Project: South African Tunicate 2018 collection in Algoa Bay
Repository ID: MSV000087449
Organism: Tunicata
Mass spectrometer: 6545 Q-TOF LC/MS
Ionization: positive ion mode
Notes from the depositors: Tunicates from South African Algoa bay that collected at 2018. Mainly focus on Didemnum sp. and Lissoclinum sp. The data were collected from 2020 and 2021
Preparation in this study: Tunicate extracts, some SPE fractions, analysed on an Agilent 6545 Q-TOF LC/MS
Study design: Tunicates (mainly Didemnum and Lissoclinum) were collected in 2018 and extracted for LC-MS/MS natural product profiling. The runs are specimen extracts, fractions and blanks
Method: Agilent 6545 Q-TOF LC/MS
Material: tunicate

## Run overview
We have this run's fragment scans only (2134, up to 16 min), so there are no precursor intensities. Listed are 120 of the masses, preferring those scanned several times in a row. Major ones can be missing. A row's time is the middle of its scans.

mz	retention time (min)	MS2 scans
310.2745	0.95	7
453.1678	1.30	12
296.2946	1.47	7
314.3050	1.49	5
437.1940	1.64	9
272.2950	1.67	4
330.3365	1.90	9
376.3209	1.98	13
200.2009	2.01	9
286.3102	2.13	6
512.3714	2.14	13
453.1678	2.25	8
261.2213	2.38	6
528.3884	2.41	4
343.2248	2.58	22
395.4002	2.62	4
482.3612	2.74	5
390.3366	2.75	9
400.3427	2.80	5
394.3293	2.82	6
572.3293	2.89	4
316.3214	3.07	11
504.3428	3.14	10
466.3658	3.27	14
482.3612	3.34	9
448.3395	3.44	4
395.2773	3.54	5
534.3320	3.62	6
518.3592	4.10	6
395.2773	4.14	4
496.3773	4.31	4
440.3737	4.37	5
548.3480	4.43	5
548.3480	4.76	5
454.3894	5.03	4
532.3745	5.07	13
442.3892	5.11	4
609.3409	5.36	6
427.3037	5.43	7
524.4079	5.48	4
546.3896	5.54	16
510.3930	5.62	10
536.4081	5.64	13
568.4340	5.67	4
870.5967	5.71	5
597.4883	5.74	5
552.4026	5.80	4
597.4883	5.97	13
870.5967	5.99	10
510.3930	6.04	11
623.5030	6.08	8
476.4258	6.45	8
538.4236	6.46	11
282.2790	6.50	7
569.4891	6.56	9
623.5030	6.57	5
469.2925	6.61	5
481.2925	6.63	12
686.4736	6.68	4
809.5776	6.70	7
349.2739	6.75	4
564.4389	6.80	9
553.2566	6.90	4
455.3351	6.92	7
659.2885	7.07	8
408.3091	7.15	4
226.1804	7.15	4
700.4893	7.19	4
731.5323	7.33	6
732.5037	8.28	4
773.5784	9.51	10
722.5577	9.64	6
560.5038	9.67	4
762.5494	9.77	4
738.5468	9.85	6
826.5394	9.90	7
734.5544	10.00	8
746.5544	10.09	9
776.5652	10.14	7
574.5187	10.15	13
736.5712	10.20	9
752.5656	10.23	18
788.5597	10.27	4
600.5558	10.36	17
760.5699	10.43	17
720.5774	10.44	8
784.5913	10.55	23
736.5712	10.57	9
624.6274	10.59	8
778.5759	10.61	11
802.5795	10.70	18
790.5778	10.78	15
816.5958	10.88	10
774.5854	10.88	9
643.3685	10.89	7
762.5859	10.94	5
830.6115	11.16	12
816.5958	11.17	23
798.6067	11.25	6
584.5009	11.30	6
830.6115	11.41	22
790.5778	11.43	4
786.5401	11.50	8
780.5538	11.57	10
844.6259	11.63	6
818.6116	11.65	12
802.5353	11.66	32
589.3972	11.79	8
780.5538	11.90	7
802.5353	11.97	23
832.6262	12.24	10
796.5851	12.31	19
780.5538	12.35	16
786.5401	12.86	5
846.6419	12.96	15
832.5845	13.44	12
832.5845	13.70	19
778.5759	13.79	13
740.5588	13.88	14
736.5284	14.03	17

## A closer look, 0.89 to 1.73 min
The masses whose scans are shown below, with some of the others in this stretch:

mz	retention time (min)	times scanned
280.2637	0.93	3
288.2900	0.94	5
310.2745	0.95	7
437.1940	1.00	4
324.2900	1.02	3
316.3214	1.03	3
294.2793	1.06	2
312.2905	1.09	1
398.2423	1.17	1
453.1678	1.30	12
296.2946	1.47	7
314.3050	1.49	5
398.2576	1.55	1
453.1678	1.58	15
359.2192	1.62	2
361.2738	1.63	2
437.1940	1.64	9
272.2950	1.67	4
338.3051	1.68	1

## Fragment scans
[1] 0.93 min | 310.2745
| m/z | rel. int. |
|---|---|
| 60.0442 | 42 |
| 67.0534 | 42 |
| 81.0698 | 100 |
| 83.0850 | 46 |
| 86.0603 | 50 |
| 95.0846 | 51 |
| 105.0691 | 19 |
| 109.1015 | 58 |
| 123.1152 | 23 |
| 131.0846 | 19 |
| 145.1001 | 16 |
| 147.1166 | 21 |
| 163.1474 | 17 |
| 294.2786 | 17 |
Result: Ion formula C19H36NO2+; adduct and structure open.
Assigned peaks: 67.0534 C5H7+; 81.0698 C6H9+; 83.0850 C6H11+; 95.0846 C7H11+; 105.0691 C8H9+; 109.1015 C8H13+; 131.0846 C10H11+; 147.1166 C11H15+; 163.1474 C12H19+ loss of C7H17NO2

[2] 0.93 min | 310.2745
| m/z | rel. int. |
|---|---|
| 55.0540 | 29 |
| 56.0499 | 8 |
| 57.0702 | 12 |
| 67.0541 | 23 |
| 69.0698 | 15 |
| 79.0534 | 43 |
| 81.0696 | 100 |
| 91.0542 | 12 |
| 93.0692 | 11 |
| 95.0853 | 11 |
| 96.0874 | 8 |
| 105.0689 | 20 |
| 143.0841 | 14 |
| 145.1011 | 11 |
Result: Ion formula C19H36NO2+; adduct and structure open.
Assigned peaks: 55.0540 C4H7+; 56.0499 C3H6N+; 57.0702 C4H9+; 67.0541 C5H7+; 69.0698 C5H9+; 79.0534 C6H7+; 81.0696 C6H9+; 91.0542 C7H7+; 93.0692 C7H9+; 95.0853 C7H11+; 105.0689 C8H9+; 145.1011 C11H13+

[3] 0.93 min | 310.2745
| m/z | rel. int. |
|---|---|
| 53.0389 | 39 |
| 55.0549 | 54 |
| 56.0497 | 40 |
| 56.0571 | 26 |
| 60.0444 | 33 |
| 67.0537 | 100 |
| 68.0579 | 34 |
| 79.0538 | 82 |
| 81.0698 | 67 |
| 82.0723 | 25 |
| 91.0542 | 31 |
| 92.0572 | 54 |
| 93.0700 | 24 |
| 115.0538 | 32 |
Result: Ion formula C19H36NO2+; adduct and structure open.
Assigned peaks: 53.0389 C4H5+; 55.0549 C4H7+; 67.0537 C5H7+; 79.0538 C6H7+; 81.0698 C6H9+; 91.0542 C7H7+; 93.0700 C7H9+; 115.0538 C9H7+

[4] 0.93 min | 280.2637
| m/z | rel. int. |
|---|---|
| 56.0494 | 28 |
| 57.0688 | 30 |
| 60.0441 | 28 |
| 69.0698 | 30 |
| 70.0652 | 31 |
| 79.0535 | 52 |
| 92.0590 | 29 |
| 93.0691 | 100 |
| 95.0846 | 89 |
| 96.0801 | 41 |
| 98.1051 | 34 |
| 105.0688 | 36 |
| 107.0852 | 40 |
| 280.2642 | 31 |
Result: A weak lead: FA 18:2 amide, C18H33NO, [M+H]+.
Assigned peaks: 56.0494 C3H6N+; 57.0688 C4H9+; 60.0441 C2H6NO+; 69.0698 C5H9+; 70.0652 C4H8N+; 79.0535 C6H7+; 93.0691 C7H9+ loss of C11H25NO; 95.0846 C7H11+ loss of C11H23NO; 96.0801 C6H10N+ loss of C12H24O; 107.0852 C8H11+ loss of C10H23NO; 280.2642 precursor

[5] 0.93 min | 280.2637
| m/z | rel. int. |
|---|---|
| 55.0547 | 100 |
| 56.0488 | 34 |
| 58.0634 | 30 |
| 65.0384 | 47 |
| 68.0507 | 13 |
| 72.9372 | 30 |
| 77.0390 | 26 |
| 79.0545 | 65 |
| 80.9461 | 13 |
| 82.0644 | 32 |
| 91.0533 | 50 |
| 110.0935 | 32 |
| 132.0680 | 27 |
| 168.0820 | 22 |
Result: Ion formula C18H34NO+; adduct and structure open.
Assigned peaks: 55.0547 C4H7+; 56.0488 C3H6N+; 65.0384 C5H5+; 77.0390 C6H5+; 79.0545 C6H7+; 82.0644 C5H8N+ loss of C13H26O; 91.0533 C7H7+

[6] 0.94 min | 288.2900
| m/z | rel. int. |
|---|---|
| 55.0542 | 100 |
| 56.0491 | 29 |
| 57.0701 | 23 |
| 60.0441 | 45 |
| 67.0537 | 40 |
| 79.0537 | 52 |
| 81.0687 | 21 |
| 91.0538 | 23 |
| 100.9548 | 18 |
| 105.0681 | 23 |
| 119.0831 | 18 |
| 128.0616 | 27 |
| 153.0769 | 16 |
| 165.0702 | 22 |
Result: Ion formula C17H38NO2+; adduct and structure open.
Assigned peaks: 55.0542 C4H7+; 56.0491 C3H6N+; 57.0701 C4H9+; 60.0441 C2H6NO+; 67.0537 C5H7+; 79.0537 C6H7+

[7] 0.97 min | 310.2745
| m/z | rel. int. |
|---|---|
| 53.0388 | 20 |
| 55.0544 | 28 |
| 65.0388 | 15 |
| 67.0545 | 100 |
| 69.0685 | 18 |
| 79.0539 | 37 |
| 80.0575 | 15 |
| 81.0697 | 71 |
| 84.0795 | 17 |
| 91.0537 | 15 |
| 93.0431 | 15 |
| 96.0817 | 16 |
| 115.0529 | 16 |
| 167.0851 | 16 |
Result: Ion formula C19H36NO2+; adduct and structure open.
Assigned peaks: 53.0388 C4H5+; 55.0544 C4H7+; 65.0388 C5H5+; 67.0545 C5H7+; 79.0539 C6H7+; 81.0697 C6H9+; 91.0537 C7H7+

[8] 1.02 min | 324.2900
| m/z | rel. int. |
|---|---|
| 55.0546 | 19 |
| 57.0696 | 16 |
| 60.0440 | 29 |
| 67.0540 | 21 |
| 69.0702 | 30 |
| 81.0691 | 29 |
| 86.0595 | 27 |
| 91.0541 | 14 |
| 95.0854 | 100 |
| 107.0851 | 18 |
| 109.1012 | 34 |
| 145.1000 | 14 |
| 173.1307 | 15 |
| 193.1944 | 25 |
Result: Ion formula C20H38NO2+; adduct and structure open.
Assigned peaks: 55.0546 C4H7+; 57.0696 C4H9+; 60.0440 C2H6NO+; 67.0540 C5H7+; 69.0702 C5H9+; 81.0691 C6H9+; 86.0595 C4H8NO+; 91.0541 C7H7+; 95.0854 C7H11+; 107.0851 C8H11+; 109.1012 C8H13+; 193.1944 C14H25+ loss of C6H13NO2

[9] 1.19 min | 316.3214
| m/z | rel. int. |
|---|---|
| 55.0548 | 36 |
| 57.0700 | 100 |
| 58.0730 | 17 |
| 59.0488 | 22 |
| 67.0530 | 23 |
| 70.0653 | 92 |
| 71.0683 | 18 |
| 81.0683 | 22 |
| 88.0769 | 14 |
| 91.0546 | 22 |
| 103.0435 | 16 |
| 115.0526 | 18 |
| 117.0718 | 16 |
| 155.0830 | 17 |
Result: Ion formula C19H42NO2+; adduct and structure open.
Assigned peaks: 55.0548 C4H7+; 57.0700 C4H9+; 59.0488 C3H7O+

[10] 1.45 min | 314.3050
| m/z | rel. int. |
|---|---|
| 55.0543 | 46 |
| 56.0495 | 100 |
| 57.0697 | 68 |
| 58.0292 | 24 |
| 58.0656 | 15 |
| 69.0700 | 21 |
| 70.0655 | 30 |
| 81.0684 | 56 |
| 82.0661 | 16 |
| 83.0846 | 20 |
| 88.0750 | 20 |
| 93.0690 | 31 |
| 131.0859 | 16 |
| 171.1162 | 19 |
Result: Ion formula C19H40NO2+; adduct and structure open.
Assigned peaks: 55.0543 C4H7+; 57.0697 C4H9+; 69.0700 C5H9+; 83.0846 C6H11+; 93.0690 C7H9+

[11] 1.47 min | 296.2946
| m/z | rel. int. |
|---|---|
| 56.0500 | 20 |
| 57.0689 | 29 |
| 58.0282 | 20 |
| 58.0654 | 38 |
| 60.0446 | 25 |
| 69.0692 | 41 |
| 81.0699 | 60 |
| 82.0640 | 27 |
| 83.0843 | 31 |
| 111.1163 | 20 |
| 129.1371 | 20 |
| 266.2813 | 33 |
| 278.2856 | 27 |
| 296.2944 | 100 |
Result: Ion formula C19H38NO+; adduct and structure open.
Assigned peaks: 56.0500 C3H6N+; 57.0689 C4H9+; 58.0282 C2H4NO+; 58.0654 C3H8N+; 60.0446 C2H6NO+; 69.0692 C5H9+; 81.0699 C6H9+; 111.1163 C8H15+ loss of C11H23NO; 278.2856 C19H36N+ loss of H2O; 296.2944 precursor

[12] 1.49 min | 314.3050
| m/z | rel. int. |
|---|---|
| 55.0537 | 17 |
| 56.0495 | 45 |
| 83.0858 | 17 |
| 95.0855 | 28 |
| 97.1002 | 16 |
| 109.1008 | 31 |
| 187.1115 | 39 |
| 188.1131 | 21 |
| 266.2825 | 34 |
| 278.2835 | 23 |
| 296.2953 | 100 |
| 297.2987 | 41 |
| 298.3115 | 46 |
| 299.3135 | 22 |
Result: C19H40NO2+; most likely C19H39NO2 as [M+H]+. No structure assigned.
Assigned peaks: 55.0537 C4H7+; 56.0495 C3H6N+; 83.0858 C6H11+; 95.0855 C7H11+; 97.1002 C7H13+; 109.1008 C8H13+; 278.2835 C19H36N+ loss of 2 H2O; 296.2953 C19H38NO+ loss of H2O

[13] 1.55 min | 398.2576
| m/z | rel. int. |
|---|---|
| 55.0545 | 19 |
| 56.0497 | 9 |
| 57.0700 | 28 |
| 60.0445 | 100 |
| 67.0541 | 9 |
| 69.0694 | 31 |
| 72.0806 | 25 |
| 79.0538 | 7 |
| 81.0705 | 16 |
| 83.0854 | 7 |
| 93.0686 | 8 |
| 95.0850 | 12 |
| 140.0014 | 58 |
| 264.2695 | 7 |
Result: By mass alone: 95.0850 C7H11+, 83.0854 C6H11+, 81.0705 C6H9+, 79.0538 C6H7+, 72.0806 C4H10N+, 69.0694 C5H9+, 67.0541 C5H7+, 60.0445 C2H6NO+, 57.0700 C4H9+, 56.0497 C3H6N+, 55.0545 C4H7+.

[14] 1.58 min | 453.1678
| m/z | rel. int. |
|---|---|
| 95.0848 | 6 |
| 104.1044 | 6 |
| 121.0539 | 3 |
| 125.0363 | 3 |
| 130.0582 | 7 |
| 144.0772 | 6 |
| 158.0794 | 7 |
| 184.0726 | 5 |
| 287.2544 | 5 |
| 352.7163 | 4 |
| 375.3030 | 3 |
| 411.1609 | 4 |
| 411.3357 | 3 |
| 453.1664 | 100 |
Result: By mass alone: 95.0848 C7H11+.

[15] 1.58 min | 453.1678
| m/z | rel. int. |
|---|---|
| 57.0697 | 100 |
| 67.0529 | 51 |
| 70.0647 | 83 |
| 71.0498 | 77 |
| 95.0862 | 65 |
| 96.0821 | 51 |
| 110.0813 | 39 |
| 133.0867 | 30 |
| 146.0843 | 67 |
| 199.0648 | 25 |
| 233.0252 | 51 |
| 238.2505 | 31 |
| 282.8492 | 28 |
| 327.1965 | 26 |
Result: By mass alone: 133.0867 C6H13O3+, 95.0862 C7H11+, 71.0498 C4H7O+, 70.0647 C4H8N+, 57.0697 C4H9+. Often a marker: 133.0867 (polyethylene glycol unit), 70.0647 (proline immonium); isomers are possible.

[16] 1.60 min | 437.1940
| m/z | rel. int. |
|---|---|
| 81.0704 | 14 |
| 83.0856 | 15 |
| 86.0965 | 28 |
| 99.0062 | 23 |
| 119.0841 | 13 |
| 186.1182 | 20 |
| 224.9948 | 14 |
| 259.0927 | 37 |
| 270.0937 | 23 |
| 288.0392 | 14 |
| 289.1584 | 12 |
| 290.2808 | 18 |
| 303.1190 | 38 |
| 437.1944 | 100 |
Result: By mass alone: 86.0965 C5H12N+, 83.0856 C6H11+, 81.0704 C6H9+. Often a marker: 86.0965 (leucine or isoleucine immonium); isomers are possible.

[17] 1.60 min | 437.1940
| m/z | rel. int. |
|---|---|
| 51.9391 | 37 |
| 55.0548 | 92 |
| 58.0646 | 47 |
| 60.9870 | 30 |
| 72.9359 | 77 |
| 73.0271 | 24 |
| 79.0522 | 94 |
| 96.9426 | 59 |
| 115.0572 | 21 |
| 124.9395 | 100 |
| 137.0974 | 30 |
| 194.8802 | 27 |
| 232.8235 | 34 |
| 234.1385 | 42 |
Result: Tentative composition C24H30NaO6+. This scan alone may not settle the call. Some main peaks are unassigned, so the spectrum may be mixed.

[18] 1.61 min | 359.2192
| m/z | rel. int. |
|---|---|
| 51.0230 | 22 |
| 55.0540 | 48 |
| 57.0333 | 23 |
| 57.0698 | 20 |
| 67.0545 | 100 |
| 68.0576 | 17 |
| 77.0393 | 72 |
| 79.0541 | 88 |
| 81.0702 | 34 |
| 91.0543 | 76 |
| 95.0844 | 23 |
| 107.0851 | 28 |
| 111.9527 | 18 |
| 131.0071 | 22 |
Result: C20H32NaO4+; most likely C20H32O4 as [M+Na]+. No structure assigned.
Assigned peaks: 51.0230 C4H3+; 55.0540 C4H7+; 57.0333 C3H5O+; 57.0698 C4H9+; 67.0545 C5H7+; 77.0393 C6H5+; 79.0541 C6H7+; 81.0702 C6H9+; 91.0543 C7H7+; 107.0851 C8H11+

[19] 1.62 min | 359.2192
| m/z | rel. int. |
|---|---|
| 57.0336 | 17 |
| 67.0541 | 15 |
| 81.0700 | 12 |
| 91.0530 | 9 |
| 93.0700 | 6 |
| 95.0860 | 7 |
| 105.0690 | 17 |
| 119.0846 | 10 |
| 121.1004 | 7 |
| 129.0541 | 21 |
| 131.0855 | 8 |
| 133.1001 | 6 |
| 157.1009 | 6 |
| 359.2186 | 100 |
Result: C20H32NaO4+; most likely C20H32O4 as [M+Na]+. No structure assigned.
Ranked candidates for C20H32O4 [M+Na]+: 0.16 Prostaglandin A1, CCCCCC(O)C=CC1C=CC(=O)C1CCCCCCC(=O)O; 0.84 none of these
Assigned peaks: 57.0336 C3H5O+; 67.0541 C5H7+; 81.0700 C6H9+; 93.0700 C7H9+; 95.0860 C7H11+; 105.0690 C8H9+; 119.0846 C9H11+; 121.1004 C9H13+; 129.0541 C6H9O3+; 131.0855 C10H11+; 133.1001 C10H13+; 157.1009 C12H13+; 359.2186 precursor

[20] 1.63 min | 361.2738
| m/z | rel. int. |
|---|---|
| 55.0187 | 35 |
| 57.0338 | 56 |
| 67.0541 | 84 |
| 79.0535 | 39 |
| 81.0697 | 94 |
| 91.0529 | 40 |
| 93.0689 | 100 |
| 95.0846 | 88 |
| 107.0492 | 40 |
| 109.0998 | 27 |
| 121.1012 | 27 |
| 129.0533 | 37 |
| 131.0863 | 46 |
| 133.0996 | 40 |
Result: Ion formula C23H37O3+; adduct and structure open.
Assigned peaks: 55.0187 C3H3O+; 57.0338 C3H5O+; 67.0541 C5H7+; 79.0535 C6H7+; 81.0697 C6H9+; 93.0689 C7H9+; 95.0846 C7H11+; 107.0492 C7H7O+; 121.1012 C9H13+; 131.0863 C10H11+

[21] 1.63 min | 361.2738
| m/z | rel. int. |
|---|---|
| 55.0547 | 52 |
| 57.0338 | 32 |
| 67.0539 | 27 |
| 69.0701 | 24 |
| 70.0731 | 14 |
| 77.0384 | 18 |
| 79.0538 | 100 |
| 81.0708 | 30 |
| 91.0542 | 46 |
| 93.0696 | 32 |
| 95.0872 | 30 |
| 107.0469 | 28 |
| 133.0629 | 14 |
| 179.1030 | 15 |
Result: Ion formula C23H37O3+; adduct and structure open.
Ranked candidates for C23H36O3 [M+H]+: 0.24 Drostanolone propionate, CCC(=O)OC1CCC2C3CCC4CC(=O)C(C)CC4(C)C3CCC12C; 0.76 none of these
Assigned peaks: 55.0547 C4H7+; 57.0338 C3H5O+; 67.0539 C5H7+; 69.0701 C5H9+; 77.0384 C6H5+; 79.0538 C6H7+; 81.0708 C6H9+; 91.0542 C7H7+; 93.0696 C7H9+

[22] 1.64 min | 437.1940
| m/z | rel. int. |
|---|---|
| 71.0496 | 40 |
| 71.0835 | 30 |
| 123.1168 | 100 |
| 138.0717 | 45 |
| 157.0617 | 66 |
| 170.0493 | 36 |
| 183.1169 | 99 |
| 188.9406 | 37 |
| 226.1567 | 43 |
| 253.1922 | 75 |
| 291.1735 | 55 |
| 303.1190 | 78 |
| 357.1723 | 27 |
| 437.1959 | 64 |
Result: [M+Na]+ of C24H30O6; best candidate, uncertain: Eplerenone, COC(=O)C1CC2=CC(=O)CCC2(C)C23OC2CC2(C)C(CCC24CCC(=O)O4)C13. This scan alone may not settle the call.
Ranked candidates for C24H30O6 [M+Na]+: 0.51 Eplerenone, COC(=O)C1CC2=CC(=O)CCC2(C)C23OC2CC2(C)C(CCC24CCC(=O)O4)C13; 0.49 none of these
Assigned peaks: 71.0496 C4H7O+; 123.1168 C9H15+; 157.0617 C9H10NaO+; 183.1169 C14H15+; 291.1735 C21H23O+ loss of C3H7NaO5; 303.1190 C15H20NaO5+ loss of C9H10O; 437.1959 precursor

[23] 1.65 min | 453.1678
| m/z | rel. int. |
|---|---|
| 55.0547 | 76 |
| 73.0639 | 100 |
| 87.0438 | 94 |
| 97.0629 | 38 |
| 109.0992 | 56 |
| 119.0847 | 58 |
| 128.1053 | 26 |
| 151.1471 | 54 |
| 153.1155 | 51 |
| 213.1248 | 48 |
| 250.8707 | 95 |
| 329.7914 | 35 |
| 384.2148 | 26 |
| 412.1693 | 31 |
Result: Comes out with scan 22, and the two masses fit one molecule, C24H30O6, as [M+Na]+ there and [M+K]+ here. So this ion is probably C24H30KO6+.
Ranked candidates for C24H30O6 [M+K]+: 0.10 Eplerenone, COC(=O)C1CC2=CC(=O)CCC2(C)C23OC2CC2(C)C(CCC24CCC(=O)O4)C13; 0.90 none of these
Assigned peaks: 55.0547 C4H7+; 73.0639 C4H9O+; 87.0438 C4H7O2+; 119.0847 C9H11+; 151.1471 C11H19+; 213.1248 C10H22KO2+

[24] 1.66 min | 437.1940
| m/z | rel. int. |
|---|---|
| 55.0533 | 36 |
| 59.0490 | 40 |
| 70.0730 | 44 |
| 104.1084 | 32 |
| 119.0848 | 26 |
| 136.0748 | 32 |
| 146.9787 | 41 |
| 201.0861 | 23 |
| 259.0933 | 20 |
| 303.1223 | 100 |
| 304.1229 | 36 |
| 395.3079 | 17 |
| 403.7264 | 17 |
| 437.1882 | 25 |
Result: C24H30NaO6+; most likely C24H30O6 as [M+Na]+. No structure assigned. This scan alone may not settle the call.
Ranked candidates for C24H30O6 [M+Na]+: 0.21 Dimethyldibenzylidene sorbitol, Cc1ccc(C2OC3COC(c4ccc(C)c(C)c4)OC3C(C(O)CO)O2)cc1C; 0.05 CCc1ccc(C2OC3COC(c4ccc(CC)cc4)OC3C(C(O)CO)O2)cc1; 0.04 Cc1ccc(C2OC3COC(c4ccc(C)cc4C)OC3C(C(O)CO)O2)c(C)c1; 0.04 Cc1ccc(C2OCC(C3OC(c4ccc(C)c(C)c4)OC3C(O)CO)O2)cc1C; 0.66 none of these
Assigned peaks: 55.0533 C4H7+; 59.0490 C3H7O+; 119.0848 C9H11+; 259.0933 C13H16NaO4+ loss of C11H14O2; 303.1223 C17H19O5+ loss of C7H11NaO; 437.1882 precursor

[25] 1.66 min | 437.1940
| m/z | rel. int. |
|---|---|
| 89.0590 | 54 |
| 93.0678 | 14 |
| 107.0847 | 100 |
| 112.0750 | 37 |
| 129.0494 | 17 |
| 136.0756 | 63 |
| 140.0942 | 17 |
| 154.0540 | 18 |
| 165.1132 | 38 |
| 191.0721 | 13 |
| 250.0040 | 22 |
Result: Tentative composition C24H30NaO6+. This scan alone may not settle the call.

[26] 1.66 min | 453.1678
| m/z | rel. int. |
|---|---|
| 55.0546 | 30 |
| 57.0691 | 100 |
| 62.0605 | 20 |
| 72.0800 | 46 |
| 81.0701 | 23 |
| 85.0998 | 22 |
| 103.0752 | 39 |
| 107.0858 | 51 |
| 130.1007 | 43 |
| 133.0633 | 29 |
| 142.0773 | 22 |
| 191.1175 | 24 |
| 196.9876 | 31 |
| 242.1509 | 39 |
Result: Appears at about the same time as scan 22, and together they fit one molecule, C24H30O6, as [M+Na]+ there and [M+K]+ here. So this ion is probably C24H30KO6+.

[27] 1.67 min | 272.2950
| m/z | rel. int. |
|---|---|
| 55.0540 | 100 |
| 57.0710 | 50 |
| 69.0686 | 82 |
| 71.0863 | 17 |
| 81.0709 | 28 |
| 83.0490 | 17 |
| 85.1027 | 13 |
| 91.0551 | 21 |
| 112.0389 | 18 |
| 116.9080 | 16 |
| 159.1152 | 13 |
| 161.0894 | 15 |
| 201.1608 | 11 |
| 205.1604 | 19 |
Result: Tentative composition C17H38NO+.

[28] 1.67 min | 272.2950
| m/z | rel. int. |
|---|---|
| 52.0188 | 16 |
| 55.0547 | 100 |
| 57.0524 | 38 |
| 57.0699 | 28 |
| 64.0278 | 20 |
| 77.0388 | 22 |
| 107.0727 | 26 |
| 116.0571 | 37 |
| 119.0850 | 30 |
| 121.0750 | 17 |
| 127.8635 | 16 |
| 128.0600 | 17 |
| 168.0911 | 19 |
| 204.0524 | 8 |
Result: Ion formula C17H38NO+; adduct and structure open. This scan alone may not settle the call.

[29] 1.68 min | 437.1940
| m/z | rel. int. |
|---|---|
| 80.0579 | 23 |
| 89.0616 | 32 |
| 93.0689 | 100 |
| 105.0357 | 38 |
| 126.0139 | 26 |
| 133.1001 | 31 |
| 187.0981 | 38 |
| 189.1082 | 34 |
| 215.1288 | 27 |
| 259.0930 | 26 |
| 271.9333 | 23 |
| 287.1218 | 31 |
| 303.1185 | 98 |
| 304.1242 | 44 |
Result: Tentative composition C24H30NaO6+. This scan alone may not settle the call.

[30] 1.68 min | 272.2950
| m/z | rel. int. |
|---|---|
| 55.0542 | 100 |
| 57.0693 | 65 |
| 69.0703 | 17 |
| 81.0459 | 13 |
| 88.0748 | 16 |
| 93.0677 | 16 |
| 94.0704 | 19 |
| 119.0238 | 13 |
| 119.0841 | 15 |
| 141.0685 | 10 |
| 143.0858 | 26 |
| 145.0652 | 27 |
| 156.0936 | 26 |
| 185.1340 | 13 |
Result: Tentative composition C17H38NO+.
Ranked candidates for C17H37NO [M+H]+: 0.07 2-aminoheptadecan-1-ol, CCCCCCCCCCCCCCCC(N)CO; 0.93 none of these
Assigned peaks: 55.0542 C4H7+; 57.0693 C4H9+; 69.0703 C5H9+; 88.0748 C4H10NO+ loss of C13H28

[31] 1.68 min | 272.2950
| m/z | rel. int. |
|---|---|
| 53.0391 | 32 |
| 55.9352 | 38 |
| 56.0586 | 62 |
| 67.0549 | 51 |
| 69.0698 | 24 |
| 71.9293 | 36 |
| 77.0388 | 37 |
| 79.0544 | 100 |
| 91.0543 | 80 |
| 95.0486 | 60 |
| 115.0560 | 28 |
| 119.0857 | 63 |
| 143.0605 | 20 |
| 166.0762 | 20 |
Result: Ion formula C17H38NO+; adduct and structure open. This scan alone may not settle the call.

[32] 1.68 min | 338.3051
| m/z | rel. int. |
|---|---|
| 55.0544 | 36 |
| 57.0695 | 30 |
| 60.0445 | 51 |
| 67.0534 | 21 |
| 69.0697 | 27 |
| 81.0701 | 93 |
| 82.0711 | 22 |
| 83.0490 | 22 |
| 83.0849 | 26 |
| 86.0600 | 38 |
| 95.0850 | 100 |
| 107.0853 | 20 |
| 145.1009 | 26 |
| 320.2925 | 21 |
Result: C21H40NO2+; most likely C21H39NO2 as [M+H]+. No structure assigned.
Assigned peaks: 55.0544 C4H7+; 57.0695 C4H9+; 60.0445 C2H6NO+; 67.0534 C5H7+; 69.0697 C5H9+; 81.0701 C6H9+; 83.0490 C5H7O+; 83.0849 C6H11+; 86.0600 C4H8NO+; 95.0850 C7H11+; 107.0853 C8H11+; 145.1009 C11H13+

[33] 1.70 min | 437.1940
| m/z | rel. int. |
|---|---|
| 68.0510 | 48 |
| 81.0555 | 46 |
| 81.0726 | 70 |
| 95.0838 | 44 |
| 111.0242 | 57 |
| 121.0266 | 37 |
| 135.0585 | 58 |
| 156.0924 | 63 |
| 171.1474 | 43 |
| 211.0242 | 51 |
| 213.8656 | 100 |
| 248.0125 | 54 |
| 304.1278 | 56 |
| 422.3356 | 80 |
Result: Tentative composition C24H30NaO6+. This scan alone may not settle the call. Some main peaks are unassigned, so the spectrum may be mixed.

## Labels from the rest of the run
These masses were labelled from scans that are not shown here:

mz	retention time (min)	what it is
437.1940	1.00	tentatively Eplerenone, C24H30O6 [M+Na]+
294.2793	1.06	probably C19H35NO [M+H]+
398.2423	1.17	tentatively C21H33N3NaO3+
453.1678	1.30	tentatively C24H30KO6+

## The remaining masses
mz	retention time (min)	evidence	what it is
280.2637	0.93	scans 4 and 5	tentatively FA 18:2 amide, C18H33NO [M+H]+
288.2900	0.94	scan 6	C17H38NO2+
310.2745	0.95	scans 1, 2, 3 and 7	C19H36NO2+
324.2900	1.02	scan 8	C20H38NO2+
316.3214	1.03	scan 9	C19H42NO2+
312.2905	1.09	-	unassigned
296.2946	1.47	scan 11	C19H38NO+
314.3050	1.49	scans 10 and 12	probably C19H39NO2 [M+H]+
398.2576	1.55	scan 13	unassigned
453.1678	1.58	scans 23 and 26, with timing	probably [M+K]+ of the molecule that gives 437.1940 (tentatively Eplerenone)
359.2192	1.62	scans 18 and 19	probably C20H32O4 [M+Na]+
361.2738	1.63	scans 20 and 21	C23H37O3+
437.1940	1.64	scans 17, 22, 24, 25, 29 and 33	tentatively Eplerenone, C24H30O6 [M+Na]+
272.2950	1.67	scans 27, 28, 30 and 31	tentatively C17H38NO+
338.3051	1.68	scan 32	probably C21H39NO2 [M+H]+

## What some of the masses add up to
- At 1.64 min, 2 masses probably come from one molecule, tentatively Eplerenone (C24H30O6): 437.1940 [M+Na]+ and 453.1678 [M+K]+.